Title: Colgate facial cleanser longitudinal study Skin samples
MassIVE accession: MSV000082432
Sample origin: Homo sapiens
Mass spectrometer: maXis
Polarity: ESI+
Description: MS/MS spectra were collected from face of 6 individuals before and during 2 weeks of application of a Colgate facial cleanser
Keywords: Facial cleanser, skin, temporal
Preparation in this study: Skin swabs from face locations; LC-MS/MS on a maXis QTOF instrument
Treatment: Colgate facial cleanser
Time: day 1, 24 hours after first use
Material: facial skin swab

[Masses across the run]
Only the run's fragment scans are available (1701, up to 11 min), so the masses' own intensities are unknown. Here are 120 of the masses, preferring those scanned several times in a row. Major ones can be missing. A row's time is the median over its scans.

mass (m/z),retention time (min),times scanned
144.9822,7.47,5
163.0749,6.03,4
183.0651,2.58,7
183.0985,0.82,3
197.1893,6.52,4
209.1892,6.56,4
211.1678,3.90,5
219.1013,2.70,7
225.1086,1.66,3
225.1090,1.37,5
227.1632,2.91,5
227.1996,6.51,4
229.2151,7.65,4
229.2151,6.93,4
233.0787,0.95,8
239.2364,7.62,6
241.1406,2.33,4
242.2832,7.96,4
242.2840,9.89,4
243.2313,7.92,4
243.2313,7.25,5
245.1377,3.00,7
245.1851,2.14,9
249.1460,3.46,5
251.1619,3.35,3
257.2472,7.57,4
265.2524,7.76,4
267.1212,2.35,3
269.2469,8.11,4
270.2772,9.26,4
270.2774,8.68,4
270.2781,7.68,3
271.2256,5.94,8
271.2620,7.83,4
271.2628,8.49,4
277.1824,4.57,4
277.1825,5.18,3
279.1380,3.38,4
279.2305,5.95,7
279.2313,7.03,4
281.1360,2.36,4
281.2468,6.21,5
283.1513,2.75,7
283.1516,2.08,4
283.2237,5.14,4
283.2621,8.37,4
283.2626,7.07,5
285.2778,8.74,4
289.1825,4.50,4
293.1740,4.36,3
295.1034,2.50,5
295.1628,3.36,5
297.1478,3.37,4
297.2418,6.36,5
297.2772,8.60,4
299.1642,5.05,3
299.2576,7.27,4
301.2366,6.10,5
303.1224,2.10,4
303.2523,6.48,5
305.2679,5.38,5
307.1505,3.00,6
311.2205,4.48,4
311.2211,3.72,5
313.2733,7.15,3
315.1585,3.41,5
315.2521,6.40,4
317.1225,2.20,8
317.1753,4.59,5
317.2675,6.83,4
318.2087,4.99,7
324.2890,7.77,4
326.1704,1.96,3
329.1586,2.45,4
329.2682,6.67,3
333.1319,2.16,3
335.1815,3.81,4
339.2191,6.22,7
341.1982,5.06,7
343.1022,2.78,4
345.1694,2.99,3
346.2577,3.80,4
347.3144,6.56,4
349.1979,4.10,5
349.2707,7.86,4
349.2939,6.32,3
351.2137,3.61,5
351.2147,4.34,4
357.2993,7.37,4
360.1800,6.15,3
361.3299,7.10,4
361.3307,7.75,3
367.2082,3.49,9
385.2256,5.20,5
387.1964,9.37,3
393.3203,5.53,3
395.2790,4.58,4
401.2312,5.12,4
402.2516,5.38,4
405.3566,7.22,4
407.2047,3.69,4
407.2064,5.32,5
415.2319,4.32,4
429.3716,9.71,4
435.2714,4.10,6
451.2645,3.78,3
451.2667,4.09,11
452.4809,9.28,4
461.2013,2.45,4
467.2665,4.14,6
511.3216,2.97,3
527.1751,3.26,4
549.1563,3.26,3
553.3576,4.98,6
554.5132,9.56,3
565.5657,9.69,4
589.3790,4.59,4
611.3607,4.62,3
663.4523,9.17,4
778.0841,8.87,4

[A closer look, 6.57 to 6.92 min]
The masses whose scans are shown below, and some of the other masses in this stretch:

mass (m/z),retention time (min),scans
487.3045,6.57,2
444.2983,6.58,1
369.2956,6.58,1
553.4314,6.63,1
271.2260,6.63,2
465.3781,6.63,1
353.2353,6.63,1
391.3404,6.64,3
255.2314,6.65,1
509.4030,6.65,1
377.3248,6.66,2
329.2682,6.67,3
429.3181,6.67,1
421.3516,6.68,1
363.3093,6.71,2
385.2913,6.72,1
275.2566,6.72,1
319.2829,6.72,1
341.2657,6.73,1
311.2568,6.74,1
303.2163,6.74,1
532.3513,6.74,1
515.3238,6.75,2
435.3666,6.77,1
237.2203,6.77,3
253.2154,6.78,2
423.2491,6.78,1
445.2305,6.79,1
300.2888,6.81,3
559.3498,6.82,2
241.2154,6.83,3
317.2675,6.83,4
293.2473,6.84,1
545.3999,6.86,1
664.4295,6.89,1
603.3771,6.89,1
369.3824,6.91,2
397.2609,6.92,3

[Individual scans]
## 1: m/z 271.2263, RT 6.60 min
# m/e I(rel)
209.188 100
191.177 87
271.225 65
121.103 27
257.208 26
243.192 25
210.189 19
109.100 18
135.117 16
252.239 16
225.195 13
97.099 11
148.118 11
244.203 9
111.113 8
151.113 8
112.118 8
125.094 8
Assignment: Tentatively the lipid FA 14:1 ester of ethylene glycol (C16H30O3, [M+H]+). This scan alone may not settle the call. Estimated probability 0.61.
Peak formulas, by exact mass:
  m/z 271.225 C16H31O3+ (precursor)
  m/z 257.208 C15H29O3+
  m/z 209.188 C14H25O+
  m/z 191.177 C14H23+
  m/z 135.117 C10H15+
  m/z 109.100 C8H13+

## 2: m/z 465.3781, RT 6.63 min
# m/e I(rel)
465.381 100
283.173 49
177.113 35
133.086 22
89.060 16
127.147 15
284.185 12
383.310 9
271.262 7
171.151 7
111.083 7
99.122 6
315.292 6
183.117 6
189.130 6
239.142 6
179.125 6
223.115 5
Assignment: Likely formula C25H52O7 ([M+H]+, ion C25H53O7+). Estimated probability 0.73.
Peak formulas, by exact mass:
  m/z 465.381 C25H53O7+ (precursor)
  m/z 283.173 C12H27O7+
  m/z 271.262 C17H35O2+
  m/z 183.117 C14H15+
  m/z 127.147 C9H19+
Chance of each structure for C25H52O7 [M+H]+:
  CCCCCCCCCCCCCOCCOCCOCCOCCOCCOCCO 0.29
  CCCCCCCCC(CCCC)OCCOCCOCCOCCOCCOCCO 0.07
  CCCCCCCC(CCCCC)OCCOCCOCCOCCOCCOCCO 0.06
  CCCCCCC(CCCCC)COCCOCCOCCOCCOCCOCCO 0.05
  CCCCCCCOCCOCCOCCOCCOCCOCCOCCCCCC 0.04
  other 0.49

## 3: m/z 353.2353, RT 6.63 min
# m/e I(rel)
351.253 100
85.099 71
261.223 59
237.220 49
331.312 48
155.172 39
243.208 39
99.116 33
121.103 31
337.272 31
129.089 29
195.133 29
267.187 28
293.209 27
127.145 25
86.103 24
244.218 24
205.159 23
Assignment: By mass alone: 99.116 C7H15+.

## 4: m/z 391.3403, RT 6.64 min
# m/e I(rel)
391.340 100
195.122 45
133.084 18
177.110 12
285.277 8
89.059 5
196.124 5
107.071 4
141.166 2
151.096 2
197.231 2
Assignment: Likely formula C22H46O5 ([M+H]+, ion C22H47O5+). This scan alone may not settle the call. Estimated probability 0.86.
Peak formulas, by exact mass:
  m/z 391.340 C22H47O5+ (precursor)
  m/z 285.277 C18H37O2+
  m/z 195.122 C8H19O5+
  m/z 151.096 C6H15O4+
Chance of each structure for C22H46O5 [M+H]+:
  2-[2-[2-(2-tetradecoxyethoxy)ethoxy]ethoxy]ethanol, CCCCCCCCCCCCCCOCCOCCOCCOCCO 0.31
  2-[2-[2-(2-tetradecan-6-yloxyethoxy)ethoxy]ethoxy]ethanol, CCCCCCCCC(CCCCC)OCCOCCOCCOCCO 0.06
  1-[2-[2-[2-(2-heptoxyethoxy)ethoxy]ethoxy]ethoxy]heptane, CCCCCCCOCCOCCOCCOCCOCCCCCCC 0.04
  1-[2-[2-[2-(2-hexoxyethoxy)ethoxy]ethoxy]ethoxy]octane, CCCCCCCCOCCOCCOCCOCCOCCCCCC 0.04
  2-[2-[2-(2-tetradecan-7-yloxyethoxy)ethoxy]ethoxy]ethanol, CCCCCCCC(CCCCCC)OCCOCCOCCOCCO 0.04
  other 0.51

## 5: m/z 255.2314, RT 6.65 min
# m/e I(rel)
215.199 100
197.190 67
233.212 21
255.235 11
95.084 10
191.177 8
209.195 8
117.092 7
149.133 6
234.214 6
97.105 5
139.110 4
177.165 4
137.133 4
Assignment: Composition C16H31O2+; not identified further. This scan alone may not settle the call. Estimated probability 0.96.
Peak formulas, by exact mass:
  m/z 215.199 C13H27O2+
  m/z 197.190 C13H25O+
  m/z 191.177 C14H23+
  m/z 95.084 C7H11+

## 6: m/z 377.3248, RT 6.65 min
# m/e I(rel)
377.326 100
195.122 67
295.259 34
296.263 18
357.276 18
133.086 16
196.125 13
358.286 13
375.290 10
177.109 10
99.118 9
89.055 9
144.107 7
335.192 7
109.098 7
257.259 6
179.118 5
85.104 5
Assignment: Composition C21H45O5+; not identified further. This scan alone may not settle the call.

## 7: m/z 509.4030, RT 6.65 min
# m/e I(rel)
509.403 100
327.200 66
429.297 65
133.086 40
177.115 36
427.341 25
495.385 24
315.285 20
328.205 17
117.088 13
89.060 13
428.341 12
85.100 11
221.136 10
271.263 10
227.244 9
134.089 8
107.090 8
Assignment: Best ion formula, uncertain: C27H57O8+.

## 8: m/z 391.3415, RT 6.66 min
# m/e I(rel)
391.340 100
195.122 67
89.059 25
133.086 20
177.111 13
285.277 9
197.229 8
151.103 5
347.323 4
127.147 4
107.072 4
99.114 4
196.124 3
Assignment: Likely formula C22H46O5 ([M+H]+, ion C22H47O5+). Estimated probability 0.95. Likely class: Organooxygen compounds.
Peak formulas, by exact mass:
  m/z 391.340 C22H47O5+ (precursor)
  m/z 285.277 C18H37O2+
  m/z 195.122 C8H19O5+
  m/z 127.147 C9H19+
Chance of each structure for C22H46O5 [M+H]+:
  2-[2-[2-(2-tetradecoxyethoxy)ethoxy]ethoxy]ethanol, CCCCCCCCCCCCCCOCCOCCOCCOCCO 0.48
  other 0.52

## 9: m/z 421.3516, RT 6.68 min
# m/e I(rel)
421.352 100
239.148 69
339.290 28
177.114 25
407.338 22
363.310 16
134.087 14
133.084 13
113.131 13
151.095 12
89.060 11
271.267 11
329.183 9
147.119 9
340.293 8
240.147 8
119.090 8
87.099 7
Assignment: Likely formula C23H48O6 ([M+H]+, ion C23H49O6+). Estimated probability 0.83. Likely class: Organooxygen compounds.
Peak formulas, by exact mass:
  m/z 421.352 C23H49O6+ (precursor)
  m/z 407.338 C22H47O6+
  m/z 363.310 C20H43O5+
  m/z 339.290 C21H39O3+
  m/z 239.148 C10H23O6+
  m/z 151.095 C6H15O4+
  m/z 113.131 C8H17+
Chance of each structure for C23H48O6 [M+H]+:
  2-[2-[2-[2-(2-tridecoxyethoxy)ethoxy]ethoxy]ethoxy]ethanol, CCCCCCCCCCCCCOCCOCCOCCOCCOCCO 0.28
  CCCCCCCCOCCOCCOCCOCCOCCOCCCCC 0.11
  CCCCCCCOCCOCCOCCOCCOCCOCCCCCC 0.09
  CCCCCCCC(CCCCC)OCCOCCOCCOCCOCCO 0.05
  CCCCCCCCC(CCCC)OCCOCCOCCOCCOCCO 0.04
  other 0.43

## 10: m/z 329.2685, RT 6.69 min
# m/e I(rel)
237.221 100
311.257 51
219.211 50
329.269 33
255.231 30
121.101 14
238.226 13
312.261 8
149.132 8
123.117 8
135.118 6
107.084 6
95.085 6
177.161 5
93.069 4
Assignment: Likely the lipid MG 16:1 (C19H36O4, [M+H]+). Estimated probability 0.78.
Peak formulas, by exact mass:
  m/z 329.269 C19H37O4+ (precursor)
  m/z 311.257 C19H35O3+
  m/z 255.231 C16H31O2+
  m/z 237.221 C16H29O+
  m/z 219.211 C16H27+
  m/z 149.132 C11H17+
  m/z 135.118 C10H15+
  m/z 123.117 C9H15+
  m/z 121.101 C9H13+
  m/z 107.084 C8H11+
  m/z 95.085 C7H11+
  m/z 93.069 C7H9+

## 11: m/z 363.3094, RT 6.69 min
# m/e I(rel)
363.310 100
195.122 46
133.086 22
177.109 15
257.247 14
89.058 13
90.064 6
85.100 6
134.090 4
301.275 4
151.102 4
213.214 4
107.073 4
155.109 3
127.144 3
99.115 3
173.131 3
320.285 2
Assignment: [M+H]+ of C20H42O5; probably 3,6,9,12-Tetraoxatetracosan-1-ol, CCCCCCCCCCCCOCCOCCOCCOCCO or a near isomer. This scan alone may not settle the call. Estimated probability 0.70.
Peak formulas, by exact mass:
  m/z 363.310 C20H43O5+ (precursor)
  m/z 301.275 C18H37O3+
  m/z 257.247 C16H33O2+
  m/z 195.122 C8H19O5+
  m/z 173.131 C13H17+
  m/z 85.100 C6H13+
Chance of each structure for C20H42O5 [M+H]+:
  3,6,9,12-Tetraoxatetracosan-1-ol, CCCCCCCCCCCCOCCOCCOCCOCCO 0.35
  other 0.65

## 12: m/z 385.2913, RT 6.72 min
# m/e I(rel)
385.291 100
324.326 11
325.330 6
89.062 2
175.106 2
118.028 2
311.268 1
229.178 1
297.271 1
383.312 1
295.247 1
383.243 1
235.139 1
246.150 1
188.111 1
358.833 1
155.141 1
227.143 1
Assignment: Elutes with scan 11, and together they fit one molecule, C20H42O5, as [M+H]+ there and [M+Na]+ here. So this ion is probably C20H42NaO5+.

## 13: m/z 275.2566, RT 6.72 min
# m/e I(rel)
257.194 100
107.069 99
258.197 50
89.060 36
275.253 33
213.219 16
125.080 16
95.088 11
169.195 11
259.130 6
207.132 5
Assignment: Best ion formula, uncertain: C16H35O3+. This scan alone may not settle the call.

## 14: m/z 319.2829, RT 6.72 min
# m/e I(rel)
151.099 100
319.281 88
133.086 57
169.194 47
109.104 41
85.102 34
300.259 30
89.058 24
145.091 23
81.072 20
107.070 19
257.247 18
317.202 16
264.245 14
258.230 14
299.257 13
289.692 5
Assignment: Composition C18H39O4+; not identified further. Possibly formed in the source.

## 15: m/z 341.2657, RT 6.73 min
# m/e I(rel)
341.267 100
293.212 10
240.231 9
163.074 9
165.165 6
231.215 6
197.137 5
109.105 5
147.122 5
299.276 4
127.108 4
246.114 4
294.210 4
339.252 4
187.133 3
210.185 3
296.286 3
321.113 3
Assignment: Best ion formula, uncertain: C20H37O4+. This scan alone may not settle the call.

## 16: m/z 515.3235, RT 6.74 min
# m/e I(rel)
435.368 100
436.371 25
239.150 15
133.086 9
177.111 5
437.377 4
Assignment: [M+H]+ of C24H50O9S; a weak lead is CCCCCCCCCCCCCCOCCOCCOCCOCCOCCOS(=O)(=O)O or something close to it. Estimated probability 0.62. Likely class: Organic sulfuric acids and derivatives.
Peak formulas, by exact mass:
  m/z 435.368 C24H51O6+
  m/z 177.111 C8H17O4+
  m/z 133.086 C6H13O3+

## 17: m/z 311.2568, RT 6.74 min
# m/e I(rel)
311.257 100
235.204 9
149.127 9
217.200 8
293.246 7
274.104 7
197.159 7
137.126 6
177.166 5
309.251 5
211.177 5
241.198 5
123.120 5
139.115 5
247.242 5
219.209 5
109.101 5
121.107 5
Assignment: Composition C19H35O3+; not identified further.

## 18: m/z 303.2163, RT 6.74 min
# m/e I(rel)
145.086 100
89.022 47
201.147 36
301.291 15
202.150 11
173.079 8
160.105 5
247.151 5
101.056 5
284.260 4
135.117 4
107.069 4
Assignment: Likely formula C16H30O5 ([M+H]+, ion C16H31O5+). Estimated probability 0.95. Likely class: Fatty Acyls.
Peak formulas, by exact mass:
  m/z 201.147 C11H21O3+
  m/z 173.079 C8H13O4+
  m/z 145.086 C7H13O3+
  m/z 135.117 C10H15+
  m/z 107.069 C4H11O3+
  m/z 89.022 C3H5O3+
Chance of each structure for C16H30O5 [M+H]+:
  dibutyl 2-butoxybutanedioate, CCCCOC(=O)CC(OCCCC)C(=O)OCCCC 0.50
  bis(2-methylpropyl) 2-(2-methylpropoxy)butanedioate, CC(C)COC(=O)CC(OCC(C)C)C(=O)OCC(C)C 0.15
  other 0.35

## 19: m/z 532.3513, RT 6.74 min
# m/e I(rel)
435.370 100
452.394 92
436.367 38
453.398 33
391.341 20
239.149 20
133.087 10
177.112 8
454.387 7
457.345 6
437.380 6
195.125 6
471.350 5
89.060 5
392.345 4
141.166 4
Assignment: Appears at about the same time as scan 16, and together they fit one molecule, C24H50O9S, as [M+H]+ there and [M+NH4]+ here. [M+NH4]+ of C24H50O9S; a weak lead is CCCCCCCCCCCCCCOCCOCCOCCOCCOCCOS(=O)(=O)O or something close to it.

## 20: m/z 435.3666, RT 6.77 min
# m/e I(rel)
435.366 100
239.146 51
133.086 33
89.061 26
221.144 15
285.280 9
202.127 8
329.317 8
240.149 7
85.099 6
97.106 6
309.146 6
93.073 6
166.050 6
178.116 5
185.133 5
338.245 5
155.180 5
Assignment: Likely formula C24H50O6 ([M+H]+, ion C24H51O6+). Estimated probability 0.83.
Peak formulas, by exact mass:
  m/z 435.366 C24H51O6+ (precursor)
  m/z 285.280 C18H37O2+
  m/z 239.146 C10H23O6+
  m/z 185.133 C14H17+
  m/z 155.180 C11H23+
Chance of each structure for C24H50O6 [M+H]+:
  CCCCCCCCCCCCCCOCCOCCOCCOCCOCCO 0.44
  CCCCCCCCOCCOCCOCCOCCOCCOCCCCCC 0.05
  CCCCCCCOCCOCCOCCOCCOCCOCCCCCCC 0.03
  other 0.48

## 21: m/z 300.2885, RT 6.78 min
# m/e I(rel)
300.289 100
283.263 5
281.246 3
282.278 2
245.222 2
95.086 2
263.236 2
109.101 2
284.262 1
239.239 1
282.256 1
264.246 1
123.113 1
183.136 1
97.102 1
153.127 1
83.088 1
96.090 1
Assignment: [M+H]+ of C18H37NO2; a weak lead is Palmitoylethanolamide, CCCCCCCCCCCCCCCC(=O)NCCO or something close to it.

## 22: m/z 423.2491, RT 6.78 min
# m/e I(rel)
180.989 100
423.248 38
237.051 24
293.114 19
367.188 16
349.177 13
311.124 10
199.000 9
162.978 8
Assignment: Likely dibutyl 2-dibutoxyphosphorylbutanedioate, CCCCOC(=O)CC(C(=O)OCCCC)P(=O)(OCCCC)OCCCC (C20H39O7P, [M+H]+). Estimated probability 0.76.
Peak formulas, by exact mass:
  m/z 423.248 C20H40O7P+ (precursor)
  m/z 367.188 C16H32O7P+
  m/z 349.177 C16H30O6P+
  m/z 311.124 C12H24O7P+
  m/z 293.114 C12H22O6P+
  m/z 237.051 C8H14O6P+
  m/z 199.000 C4H8O7P+
  m/z 180.989 C4H6O6P+
  m/z 162.978 C4H4O5P+
Chance of each structure for C20H39O7P [M+H]+:
  dibutyl 2-dibutoxyphosphorylbutanedioate, CCCCOC(=O)CC(C(=O)OCCCC)P(=O)(OCCCC)OCCCC 0.76
  other 0.24

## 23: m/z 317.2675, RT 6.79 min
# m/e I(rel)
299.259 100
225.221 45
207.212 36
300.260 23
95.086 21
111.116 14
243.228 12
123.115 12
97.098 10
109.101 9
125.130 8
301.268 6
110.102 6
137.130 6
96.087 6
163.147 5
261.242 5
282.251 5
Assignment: Likely formula C18H36O4 ([M+H]+, ion C18H37O4+). This scan alone may not settle the call. Estimated probability 0.90.
Peak formulas, by exact mass:
  m/z 299.259 C18H35O3+
  m/z 261.242 C15H33O3+
  m/z 225.221 C15H29O+
  m/z 163.147 C12H19+
  m/z 111.116 C8H15+
  m/z 109.101 C8H13+
  m/z 95.086 C7H11+

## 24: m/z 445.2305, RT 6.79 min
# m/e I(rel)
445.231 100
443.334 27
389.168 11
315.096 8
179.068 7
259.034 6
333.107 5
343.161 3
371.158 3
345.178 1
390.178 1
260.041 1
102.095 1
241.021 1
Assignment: Appears at about the same time as scan 22, and together they fit one molecule, C20H39O7P, as [M+H]+ there and [M+Na]+ here. So this ion is probably C20H39NaO7P+.
Peak formulas, by exact mass:
  m/z 445.231 C20H39NaO7P+ (precursor)
  m/z 389.168 C16H31NaO7P+
  m/z 371.158 C16H29NaO6P+
  m/z 345.178 C15H31NaO5P+
  m/z 343.161 C15H29NaO5P+
  m/z 333.107 C12H23NaO7P+
  m/z 315.096 C12H21NaO6P+
  m/z 259.034 C8H13NaO6P+

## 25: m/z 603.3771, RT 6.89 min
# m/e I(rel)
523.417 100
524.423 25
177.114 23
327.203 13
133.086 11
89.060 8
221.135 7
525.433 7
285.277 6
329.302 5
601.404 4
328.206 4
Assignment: Likely formula C28H58O11S ([M+H]+, ion C28H59O11S+). Estimated probability 0.94. Likely class: Organic sulfuric acids and derivatives.
Peak formulas, by exact mass:
  m/z 523.417 C28H59O8+
  m/z 329.302 C20H41O3+
  m/z 285.277 C18H37O2+
  m/z 221.135 C14H21S+
  m/z 133.086 C6H13O3+
  m/z 89.060 C4H9O2+
Chance of each structure for C28H58O11S [M+H]+:
  CCCCCCCCCCCCCCOCCOCCOCCOCCOCCOCCOCCOS(=O)(=O)O 0.52
  other 0.48

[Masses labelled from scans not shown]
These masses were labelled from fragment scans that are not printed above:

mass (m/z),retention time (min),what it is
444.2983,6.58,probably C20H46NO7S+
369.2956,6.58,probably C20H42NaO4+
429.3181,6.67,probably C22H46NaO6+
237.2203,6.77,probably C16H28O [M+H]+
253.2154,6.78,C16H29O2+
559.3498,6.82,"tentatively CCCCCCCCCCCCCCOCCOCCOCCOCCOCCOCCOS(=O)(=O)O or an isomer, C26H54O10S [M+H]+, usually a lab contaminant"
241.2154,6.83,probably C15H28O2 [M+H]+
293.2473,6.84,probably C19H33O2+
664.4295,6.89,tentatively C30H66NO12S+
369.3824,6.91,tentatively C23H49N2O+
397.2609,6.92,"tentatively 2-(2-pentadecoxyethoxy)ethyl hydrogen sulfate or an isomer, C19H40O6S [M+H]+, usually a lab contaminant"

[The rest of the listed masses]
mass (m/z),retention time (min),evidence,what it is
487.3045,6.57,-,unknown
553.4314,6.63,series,"likely a PEG-type polymer or detergent, one of a series 44.026 Da apart in neutral mass"
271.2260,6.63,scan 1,"tentatively FA 14:1 ester of ethylene glycol, C16H30O3 [M+H]+"
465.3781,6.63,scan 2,"probably C25H52O7 [M+H]+, in a PEG-type series, so probably a contaminant"
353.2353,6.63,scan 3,unknown
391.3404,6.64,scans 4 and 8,probably C22H46O5 [M+H]+
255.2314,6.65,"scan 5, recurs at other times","probably C16H31O2+ (perhaps background, or a peak's tail)"
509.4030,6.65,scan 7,"tentatively C27H57O8+, in a PEG-type series, so probably a contaminant"
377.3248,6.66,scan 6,"probably C21H45O5+, in a PEG-type series, so probably a contaminant"
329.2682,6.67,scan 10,"likely MG 16:1, C19H36O4 [M+H]+"
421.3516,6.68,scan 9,"probably C23H48O6 [M+H]+, in a PEG-type series, so probably a contaminant"
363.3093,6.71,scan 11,"likely 3,6,9,12-Tetraoxatetracosan-1-ol or an isomer, C20H42O5 [M+H]+, usually a lab contaminant"
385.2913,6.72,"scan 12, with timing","probably [M+Na]+ of the molecule that gives 363.3093 (likely 3,6,9,12-Tetraoxatetracosan-1-ol or an isomer), usually a lab contaminant"
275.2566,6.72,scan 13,tentatively C16H35O3+
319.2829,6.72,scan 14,probably C18H39O4+
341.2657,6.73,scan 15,tentatively C20H37O4+
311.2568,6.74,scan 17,probably C19H35O3+
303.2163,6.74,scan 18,probably C16H30O5 [M+H]+
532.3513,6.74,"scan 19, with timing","probably [M+NH4]+ of the molecule that gives 515.3238 (tentatively CCCCCCCCCCCCCCOCCOCCOCCOCCOCCOS(=O)(=O)O or an isomer), usually a lab contaminant"
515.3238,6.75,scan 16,"tentatively CCCCCCCCCCCCCCOCCOCCOCCOCCOCCOS(=O)(=O)O or an isomer, C24H50O9S [M+H]+, usually a lab contaminant"
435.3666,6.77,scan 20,probably C24H50O6 [M+H]+
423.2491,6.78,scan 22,"likely dibutyl 2-dibutoxyphosphorylbutanedioate, C20H39O7P [M+H]+, usually a lab contaminant"
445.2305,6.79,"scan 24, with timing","probably [M+Na]+ of the molecule that gives 423.2491 (likely dibutyl 2-dibutoxyphosphorylbutanedioate), usually a lab contaminant"
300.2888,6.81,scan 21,"tentatively Palmitoylethanolamide or an isomer, C18H37NO2 [M+H]+"
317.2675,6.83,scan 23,probably C18H36O4 [M+H]+
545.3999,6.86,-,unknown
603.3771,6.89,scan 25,probably C28H58O11S [M+H]+

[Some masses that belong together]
- At 6.71 min, 2 masses probably come from one molecule, likely 3,6,9,12-Tetraoxatetracosan-1-ol or an isomer (C20H42O5), usually a lab contaminant: 363.3093 [M+H]+ and 385.2913 [M+Na]+.
- At 6.75 min, 2 masses probably come from one molecule, tentatively CCCCCCCCCCCCCCOCCOCCOCCOCCOCCOS(=O)(=O)O or an isomer (C24H50O9S), usually a lab contaminant: 515.3238 [M+H]+ and 532.3513 [M+NH4]+.
- At 6.78 min, 2 masses probably come from one molecule, likely dibutyl 2-dibutoxyphosphorylbutanedioate (C20H39O7P), usually a lab contaminant: 423.2491 [M+H]+ and 445.2305 [M+Na]+.